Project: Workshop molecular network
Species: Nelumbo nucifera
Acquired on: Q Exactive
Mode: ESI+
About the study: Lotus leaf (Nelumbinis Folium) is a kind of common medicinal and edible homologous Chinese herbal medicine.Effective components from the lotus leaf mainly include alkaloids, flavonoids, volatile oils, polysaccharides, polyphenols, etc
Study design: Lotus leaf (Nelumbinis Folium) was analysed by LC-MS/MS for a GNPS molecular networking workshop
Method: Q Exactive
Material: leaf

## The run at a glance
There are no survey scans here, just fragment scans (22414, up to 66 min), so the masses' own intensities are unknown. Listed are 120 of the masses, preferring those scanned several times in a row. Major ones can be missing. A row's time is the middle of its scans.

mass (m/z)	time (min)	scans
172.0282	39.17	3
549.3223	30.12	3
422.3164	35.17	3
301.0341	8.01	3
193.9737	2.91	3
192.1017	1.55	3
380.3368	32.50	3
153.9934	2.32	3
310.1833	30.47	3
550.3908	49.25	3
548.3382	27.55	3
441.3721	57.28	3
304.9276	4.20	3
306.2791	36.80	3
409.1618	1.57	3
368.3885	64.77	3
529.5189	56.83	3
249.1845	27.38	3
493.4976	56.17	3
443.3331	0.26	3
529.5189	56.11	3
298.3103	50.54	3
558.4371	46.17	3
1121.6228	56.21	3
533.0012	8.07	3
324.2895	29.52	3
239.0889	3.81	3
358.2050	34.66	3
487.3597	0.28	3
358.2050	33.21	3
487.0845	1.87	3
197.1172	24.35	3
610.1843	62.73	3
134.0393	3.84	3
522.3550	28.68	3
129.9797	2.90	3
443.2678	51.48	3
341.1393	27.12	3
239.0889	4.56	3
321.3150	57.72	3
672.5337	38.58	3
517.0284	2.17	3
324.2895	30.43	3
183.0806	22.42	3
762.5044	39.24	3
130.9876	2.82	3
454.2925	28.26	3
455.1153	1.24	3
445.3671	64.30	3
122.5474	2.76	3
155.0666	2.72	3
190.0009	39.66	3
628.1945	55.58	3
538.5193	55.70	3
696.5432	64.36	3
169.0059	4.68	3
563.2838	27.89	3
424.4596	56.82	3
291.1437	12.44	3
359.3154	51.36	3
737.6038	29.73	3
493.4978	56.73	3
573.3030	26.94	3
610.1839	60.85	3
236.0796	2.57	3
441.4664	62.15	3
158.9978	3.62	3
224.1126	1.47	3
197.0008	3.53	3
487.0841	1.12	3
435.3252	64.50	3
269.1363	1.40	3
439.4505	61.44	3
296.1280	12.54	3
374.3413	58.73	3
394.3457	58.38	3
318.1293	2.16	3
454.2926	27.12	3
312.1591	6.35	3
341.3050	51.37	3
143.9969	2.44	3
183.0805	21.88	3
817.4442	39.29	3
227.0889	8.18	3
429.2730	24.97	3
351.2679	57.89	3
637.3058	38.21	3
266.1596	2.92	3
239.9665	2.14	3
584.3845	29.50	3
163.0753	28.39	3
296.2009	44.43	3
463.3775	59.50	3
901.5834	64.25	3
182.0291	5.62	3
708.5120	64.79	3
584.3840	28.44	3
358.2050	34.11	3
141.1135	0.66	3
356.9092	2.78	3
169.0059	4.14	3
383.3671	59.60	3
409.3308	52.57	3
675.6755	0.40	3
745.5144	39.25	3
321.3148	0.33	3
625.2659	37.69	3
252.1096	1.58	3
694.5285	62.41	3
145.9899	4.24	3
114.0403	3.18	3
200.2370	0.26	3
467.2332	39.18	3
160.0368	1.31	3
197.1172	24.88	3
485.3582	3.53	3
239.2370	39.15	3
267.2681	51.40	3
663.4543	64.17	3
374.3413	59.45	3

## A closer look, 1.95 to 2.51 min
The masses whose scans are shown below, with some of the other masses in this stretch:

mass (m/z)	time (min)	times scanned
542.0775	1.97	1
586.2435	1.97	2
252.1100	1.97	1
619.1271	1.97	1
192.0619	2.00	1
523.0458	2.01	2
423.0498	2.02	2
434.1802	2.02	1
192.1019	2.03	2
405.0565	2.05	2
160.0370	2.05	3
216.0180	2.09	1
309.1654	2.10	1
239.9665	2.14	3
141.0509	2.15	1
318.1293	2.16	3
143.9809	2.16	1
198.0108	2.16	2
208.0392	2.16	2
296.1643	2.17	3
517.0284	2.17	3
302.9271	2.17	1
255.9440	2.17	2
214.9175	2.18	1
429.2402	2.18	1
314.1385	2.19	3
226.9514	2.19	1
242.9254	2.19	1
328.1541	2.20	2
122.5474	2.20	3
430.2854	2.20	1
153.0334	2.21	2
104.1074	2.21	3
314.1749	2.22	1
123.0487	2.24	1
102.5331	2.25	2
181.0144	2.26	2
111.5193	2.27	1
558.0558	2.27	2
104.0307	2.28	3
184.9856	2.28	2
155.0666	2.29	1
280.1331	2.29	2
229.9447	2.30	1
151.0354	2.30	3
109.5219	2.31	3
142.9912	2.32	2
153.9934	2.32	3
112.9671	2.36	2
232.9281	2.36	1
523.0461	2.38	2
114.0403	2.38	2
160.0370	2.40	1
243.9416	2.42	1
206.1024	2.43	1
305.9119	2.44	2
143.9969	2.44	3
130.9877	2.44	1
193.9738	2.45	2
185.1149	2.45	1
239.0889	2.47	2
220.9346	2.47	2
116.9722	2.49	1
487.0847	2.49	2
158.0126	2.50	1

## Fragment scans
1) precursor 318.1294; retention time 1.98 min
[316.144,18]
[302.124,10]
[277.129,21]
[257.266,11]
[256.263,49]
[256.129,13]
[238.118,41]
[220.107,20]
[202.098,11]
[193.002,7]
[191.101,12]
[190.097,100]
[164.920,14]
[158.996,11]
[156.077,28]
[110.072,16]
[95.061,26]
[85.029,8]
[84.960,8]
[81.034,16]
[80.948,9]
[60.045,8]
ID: Mass differences fit C6H10O5 to 156.077. Fragments: 238.118 C11H16N3O3+, 190.097 C10H12N3O+, 156.077 C6H10N3O2+. C12H20N3O7+; most likely C12H19N3O7 as [M+H]+. No structure assigned. (p = 0.73)

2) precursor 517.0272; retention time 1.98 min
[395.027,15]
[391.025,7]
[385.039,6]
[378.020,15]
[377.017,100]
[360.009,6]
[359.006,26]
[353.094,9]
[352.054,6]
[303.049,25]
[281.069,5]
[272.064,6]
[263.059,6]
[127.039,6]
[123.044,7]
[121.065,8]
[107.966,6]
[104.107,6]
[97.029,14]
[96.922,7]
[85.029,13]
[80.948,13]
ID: By mass alone: 123.044 C7H7O2+, 121.065 C8H9O+, 104.107 C5H14NO+, 97.029 C5H5O2+, 85.029 C4H5O2+.

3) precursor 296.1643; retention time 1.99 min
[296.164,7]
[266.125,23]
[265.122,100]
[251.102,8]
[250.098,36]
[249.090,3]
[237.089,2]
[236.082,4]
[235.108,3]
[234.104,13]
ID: The ion is C19H22NO2+. (p = 1.00)

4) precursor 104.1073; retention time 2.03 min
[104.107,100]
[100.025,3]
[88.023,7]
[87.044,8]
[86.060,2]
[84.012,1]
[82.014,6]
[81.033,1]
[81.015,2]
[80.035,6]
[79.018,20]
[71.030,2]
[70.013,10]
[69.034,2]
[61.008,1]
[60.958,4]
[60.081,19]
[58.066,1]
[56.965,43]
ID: Ion formula probably C5H14NO+.

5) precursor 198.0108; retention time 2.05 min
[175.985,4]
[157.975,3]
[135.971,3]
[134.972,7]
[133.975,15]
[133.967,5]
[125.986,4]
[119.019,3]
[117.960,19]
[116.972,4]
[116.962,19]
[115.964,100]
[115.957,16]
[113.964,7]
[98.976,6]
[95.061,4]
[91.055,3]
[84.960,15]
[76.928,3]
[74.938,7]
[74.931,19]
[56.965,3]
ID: Reads as inorganic or metal-containing ion. (p = 0.80)

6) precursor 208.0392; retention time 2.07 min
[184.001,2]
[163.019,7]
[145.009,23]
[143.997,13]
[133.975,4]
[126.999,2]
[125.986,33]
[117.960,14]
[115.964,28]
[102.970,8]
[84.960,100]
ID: Reads as calcium adduct ion (CaC7H10N3O2+). This scan alone may not settle the call. (p = 0.79)

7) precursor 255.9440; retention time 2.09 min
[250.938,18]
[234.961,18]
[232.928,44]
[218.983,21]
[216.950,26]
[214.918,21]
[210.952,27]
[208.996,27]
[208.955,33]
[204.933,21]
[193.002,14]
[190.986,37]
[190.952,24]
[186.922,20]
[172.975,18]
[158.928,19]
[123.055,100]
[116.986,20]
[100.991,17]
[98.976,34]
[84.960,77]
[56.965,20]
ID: Reads as inorganic or metal-containing ion. (p = 0.80)

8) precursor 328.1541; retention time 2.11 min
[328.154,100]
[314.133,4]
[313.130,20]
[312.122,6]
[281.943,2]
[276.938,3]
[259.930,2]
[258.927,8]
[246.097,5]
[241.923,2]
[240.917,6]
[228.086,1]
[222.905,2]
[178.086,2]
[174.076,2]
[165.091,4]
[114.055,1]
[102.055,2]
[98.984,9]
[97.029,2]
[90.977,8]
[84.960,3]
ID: Fragments: 178.086 C10H12NO2+, 174.076 C7H12NO4+, 165.091 C10H13O2+, 114.055 C5H8NO2+, 102.055 C4H8NO2+, 97.029 C5H5O2+. Ion formula probably C19H22NO4+.

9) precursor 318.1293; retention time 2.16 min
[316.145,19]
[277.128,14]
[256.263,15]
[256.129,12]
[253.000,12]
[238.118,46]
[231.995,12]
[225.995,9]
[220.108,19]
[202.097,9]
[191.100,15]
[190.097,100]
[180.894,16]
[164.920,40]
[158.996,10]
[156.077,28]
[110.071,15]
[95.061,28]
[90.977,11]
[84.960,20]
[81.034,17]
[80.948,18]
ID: Fragment formulas: 238.118 C11H16N3O3+, 190.097 C10H12N3O+, 156.077 C6H10N3O2+. C12H20N3O7+; most likely C12H19N3O7 as [M+H]+. No structure assigned. (p = 0.94). Class: Carboxylic acids and derivatives.
Possible structures for C12H19N3O7 [M+H]+ (probability): 10% N-(1-Deoxy-1-fructosyl)histidine, O=C(O)C(Cc1c[nH]cn1)NCC1(O)OC(CO)C(O)C1O | 5% <small>D</small>-Fructose-<small>L</small>-histidine, O=C(O)C(Cc1cnc[nH]1)NCC(=O)C(O)C(O)C(O)CO | 85% not listed

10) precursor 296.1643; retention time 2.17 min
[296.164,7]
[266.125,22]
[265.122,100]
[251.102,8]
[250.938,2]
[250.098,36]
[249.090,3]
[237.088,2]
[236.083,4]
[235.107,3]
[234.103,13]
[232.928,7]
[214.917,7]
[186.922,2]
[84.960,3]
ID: The ion is C19H22NO2+. (p = 1.00)

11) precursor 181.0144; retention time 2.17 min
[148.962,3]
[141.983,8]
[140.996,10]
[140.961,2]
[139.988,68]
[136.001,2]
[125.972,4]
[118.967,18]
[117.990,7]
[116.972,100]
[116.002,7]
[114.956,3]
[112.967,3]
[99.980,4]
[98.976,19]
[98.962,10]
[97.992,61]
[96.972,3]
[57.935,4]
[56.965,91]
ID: Reads as inorganic or metal-containing ion. (p = 0.80)

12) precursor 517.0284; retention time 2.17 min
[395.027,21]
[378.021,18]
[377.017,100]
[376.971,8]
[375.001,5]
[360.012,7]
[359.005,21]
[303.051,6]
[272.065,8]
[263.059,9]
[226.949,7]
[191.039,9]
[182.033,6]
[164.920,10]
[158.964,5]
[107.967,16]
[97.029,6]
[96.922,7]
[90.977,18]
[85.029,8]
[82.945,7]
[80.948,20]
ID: By mass alone: 97.029 C5H5O2+, 85.029 C4H5O2+.

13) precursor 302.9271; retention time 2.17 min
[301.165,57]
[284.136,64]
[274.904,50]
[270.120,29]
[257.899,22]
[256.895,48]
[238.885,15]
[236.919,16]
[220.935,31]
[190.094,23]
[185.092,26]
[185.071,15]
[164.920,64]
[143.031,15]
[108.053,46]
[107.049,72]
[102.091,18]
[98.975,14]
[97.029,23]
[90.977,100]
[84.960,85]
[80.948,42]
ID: By mass alone: 102.091 C5H12NO+, 97.029 C5H5O2+.

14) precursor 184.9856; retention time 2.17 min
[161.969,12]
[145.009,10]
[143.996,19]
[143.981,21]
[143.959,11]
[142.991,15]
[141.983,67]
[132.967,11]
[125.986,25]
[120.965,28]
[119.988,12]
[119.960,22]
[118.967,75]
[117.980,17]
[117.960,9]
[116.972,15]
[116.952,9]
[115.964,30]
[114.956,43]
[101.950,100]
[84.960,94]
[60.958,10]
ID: Reads as inorganic or metal-containing ion. (p = 0.80)

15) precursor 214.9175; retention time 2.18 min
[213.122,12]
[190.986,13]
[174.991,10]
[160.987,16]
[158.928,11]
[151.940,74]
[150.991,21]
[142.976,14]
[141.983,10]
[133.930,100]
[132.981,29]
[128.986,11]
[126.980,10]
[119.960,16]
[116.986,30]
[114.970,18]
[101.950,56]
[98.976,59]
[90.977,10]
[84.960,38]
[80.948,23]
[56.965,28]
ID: Reads as inorganic or metal-containing ion. (p = 0.65)

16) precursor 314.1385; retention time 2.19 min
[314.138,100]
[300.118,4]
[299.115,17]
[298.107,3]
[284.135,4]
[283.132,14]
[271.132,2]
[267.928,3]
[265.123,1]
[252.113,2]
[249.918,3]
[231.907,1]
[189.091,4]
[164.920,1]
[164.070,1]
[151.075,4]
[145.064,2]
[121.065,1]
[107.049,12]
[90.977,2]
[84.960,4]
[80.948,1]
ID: Mass differences fit HNCO to 271.132. Peaks explained: 189.091 C12H13O2+, 107.049 C7H7O+. C18H20NO4+; most likely C18H19NO4 as [M+H]+. No structure assigned.

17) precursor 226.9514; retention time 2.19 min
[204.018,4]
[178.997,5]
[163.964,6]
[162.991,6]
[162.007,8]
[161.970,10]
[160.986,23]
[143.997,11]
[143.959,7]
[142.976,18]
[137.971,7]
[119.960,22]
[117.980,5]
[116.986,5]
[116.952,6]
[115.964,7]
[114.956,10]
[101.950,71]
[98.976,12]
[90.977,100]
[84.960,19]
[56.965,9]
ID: Reads as salt cluster ion. (p = 0.65)

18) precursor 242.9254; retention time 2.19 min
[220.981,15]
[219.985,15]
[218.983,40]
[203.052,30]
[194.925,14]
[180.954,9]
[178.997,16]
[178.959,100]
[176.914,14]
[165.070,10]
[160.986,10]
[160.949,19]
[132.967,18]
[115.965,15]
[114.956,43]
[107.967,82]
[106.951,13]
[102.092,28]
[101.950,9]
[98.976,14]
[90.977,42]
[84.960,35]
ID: Reads as inorganic or metal-containing ion. (p = 0.80)

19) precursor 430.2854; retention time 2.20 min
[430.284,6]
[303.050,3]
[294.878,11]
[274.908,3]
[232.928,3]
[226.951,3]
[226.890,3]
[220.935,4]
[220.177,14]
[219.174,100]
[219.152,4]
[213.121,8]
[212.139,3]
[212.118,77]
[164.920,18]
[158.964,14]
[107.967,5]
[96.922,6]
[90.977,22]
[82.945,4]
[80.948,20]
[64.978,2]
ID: Formula candidates: C28H36N3O+ 0.10.

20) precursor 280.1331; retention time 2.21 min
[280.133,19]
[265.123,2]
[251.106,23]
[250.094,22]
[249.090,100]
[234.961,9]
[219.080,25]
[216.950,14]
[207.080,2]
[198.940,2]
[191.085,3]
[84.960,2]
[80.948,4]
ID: Fragments: 251.106 C17H15O2+, 249.090 C17H13O2+, 219.080 C16H11O+. The ion is C18H18NO2+. (p = 1.00)

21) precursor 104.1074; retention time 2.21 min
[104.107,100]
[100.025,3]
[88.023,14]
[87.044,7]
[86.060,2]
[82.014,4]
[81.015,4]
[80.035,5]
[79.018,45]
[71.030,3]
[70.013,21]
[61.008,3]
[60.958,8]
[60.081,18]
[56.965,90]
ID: Ion formula probably C5H14NO+. Much of the strong signal is not assigned to this ion.

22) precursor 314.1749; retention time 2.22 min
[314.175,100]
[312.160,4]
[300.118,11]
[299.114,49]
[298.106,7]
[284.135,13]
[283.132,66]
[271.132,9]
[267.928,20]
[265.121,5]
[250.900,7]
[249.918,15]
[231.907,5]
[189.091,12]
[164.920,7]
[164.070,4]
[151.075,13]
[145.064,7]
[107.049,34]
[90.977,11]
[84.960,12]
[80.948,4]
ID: Mass differences fit CH5N to 283.132. Assigned product ions: 151.075 C9H11O2+, 107.049 C7H7O+. The ion is C19H24NO3+.

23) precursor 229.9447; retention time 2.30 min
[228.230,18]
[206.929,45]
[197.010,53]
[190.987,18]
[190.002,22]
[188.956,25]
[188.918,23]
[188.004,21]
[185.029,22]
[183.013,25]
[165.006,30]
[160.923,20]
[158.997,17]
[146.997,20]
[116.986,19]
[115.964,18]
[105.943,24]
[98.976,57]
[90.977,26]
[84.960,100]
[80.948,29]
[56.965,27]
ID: Unknown.

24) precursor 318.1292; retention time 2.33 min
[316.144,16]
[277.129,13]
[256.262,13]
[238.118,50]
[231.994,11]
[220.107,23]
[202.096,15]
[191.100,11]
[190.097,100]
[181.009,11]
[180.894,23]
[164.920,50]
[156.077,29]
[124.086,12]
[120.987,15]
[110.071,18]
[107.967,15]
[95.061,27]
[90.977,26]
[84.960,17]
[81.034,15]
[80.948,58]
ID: Fragments: 238.118 C11H16N3O3+, 220.107 C11H14N3O2+, 190.097 C10H12N3O+, 156.077 C6H10N3O2+, 110.071 C5H8N3+, 95.061 C5H7N2+. C12H20N3O7+; most likely C12H19N3O7 as [M+H]+. No structure assigned. (p = 0.94).
Possible structures for C12H19N3O7 [M+H]+ (probability): 10% N-(1-Deoxy-1-fructosyl)histidine, O=C(O)C(Cc1c[nH]cn1)NCC1(O)OC(CO)C(O)C1O | 5% <small>D</small>-Fructose-<small>L</small>-histidine, O=C(O)C(Cc1cnc[nH]1)NCC(=O)C(O)C(O)C(O)CO | 85% not listed

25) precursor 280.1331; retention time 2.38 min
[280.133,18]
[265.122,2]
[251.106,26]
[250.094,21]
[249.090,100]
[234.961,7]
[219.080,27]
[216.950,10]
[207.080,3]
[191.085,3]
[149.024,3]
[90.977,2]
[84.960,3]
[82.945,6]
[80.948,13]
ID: Fragments: 251.106 C17H15O2+, 249.090 C17H13O2+, 219.080 C16H11O+. The ion is C18H18NO2+. (p = 1.00) Class: Aporphines.

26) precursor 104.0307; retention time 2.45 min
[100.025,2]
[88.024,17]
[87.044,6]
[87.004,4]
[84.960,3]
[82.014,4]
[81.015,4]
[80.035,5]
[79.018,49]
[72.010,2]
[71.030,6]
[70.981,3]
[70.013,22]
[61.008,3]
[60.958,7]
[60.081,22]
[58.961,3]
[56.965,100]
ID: Unassigned.

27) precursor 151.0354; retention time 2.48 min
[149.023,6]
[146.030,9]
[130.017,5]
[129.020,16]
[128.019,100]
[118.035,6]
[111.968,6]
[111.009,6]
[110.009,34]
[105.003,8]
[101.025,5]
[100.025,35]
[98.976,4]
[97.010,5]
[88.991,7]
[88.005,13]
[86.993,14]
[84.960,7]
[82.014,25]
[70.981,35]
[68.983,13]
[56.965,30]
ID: Reads as magnesium adduct ion (MgC5H7N2O2+). This scan alone may not settle the call. (p = 0.77)

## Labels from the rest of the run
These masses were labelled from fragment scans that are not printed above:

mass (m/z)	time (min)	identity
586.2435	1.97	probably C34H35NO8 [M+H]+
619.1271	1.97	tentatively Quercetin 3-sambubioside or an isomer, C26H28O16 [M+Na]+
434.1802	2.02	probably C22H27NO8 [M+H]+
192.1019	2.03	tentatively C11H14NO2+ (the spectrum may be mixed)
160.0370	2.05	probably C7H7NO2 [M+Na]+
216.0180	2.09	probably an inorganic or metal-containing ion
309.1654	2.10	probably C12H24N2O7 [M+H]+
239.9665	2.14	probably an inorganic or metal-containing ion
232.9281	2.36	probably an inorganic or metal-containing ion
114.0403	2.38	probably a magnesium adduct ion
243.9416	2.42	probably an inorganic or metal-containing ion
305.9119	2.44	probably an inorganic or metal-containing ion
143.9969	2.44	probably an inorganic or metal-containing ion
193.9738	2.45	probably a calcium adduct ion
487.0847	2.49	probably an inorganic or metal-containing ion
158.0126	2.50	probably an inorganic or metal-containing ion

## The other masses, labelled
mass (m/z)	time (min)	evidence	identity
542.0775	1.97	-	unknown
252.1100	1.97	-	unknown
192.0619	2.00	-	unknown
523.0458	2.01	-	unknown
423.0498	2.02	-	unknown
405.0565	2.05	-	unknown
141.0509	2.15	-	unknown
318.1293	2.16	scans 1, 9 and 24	probably C12H19N3O7 [M+H]+
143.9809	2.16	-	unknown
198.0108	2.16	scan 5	probably an inorganic or metal-containing ion
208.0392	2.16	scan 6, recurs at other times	probably a calcium adduct ion (perhaps background, or a peak's tail)
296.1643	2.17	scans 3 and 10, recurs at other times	C19H22NO2+ (perhaps background, or a peak's tail)
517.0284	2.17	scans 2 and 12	unknown
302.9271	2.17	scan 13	unknown
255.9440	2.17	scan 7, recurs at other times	probably an inorganic or metal-containing ion (perhaps background, or a peak's tail)
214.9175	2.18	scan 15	probably an inorganic or metal-containing ion
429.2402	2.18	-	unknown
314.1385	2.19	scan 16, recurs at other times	probably C18H19NO4 [M+H]+ (perhaps background, or a peak's tail)
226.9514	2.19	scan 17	probably a salt cluster ion
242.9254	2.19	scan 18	probably an inorganic or metal-containing ion
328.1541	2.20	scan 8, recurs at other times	tentatively C19H22NO4+ (perhaps background, or a peak's tail)
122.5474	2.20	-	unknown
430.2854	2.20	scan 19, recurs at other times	unknown (perhaps background, or a peak's tail)
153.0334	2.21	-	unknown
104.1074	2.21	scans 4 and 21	tentatively C5H14NO+
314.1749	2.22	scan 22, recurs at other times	probably C19H24NO3+ (perhaps background, or a peak's tail)
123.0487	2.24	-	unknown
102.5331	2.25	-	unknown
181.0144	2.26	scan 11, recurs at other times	probably an inorganic or metal-containing ion (perhaps background, or a peak's tail)
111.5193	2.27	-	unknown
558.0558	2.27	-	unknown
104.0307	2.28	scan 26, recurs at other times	unknown (perhaps background, or a peak's tail)
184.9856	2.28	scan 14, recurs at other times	probably an inorganic or metal-containing ion (perhaps background, or a peak's tail)
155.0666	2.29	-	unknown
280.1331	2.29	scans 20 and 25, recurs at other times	C18H18NO2+ (perhaps background, or a peak's tail)
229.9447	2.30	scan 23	unknown
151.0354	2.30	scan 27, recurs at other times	probably a magnesium adduct ion (perhaps background, or a peak's tail)
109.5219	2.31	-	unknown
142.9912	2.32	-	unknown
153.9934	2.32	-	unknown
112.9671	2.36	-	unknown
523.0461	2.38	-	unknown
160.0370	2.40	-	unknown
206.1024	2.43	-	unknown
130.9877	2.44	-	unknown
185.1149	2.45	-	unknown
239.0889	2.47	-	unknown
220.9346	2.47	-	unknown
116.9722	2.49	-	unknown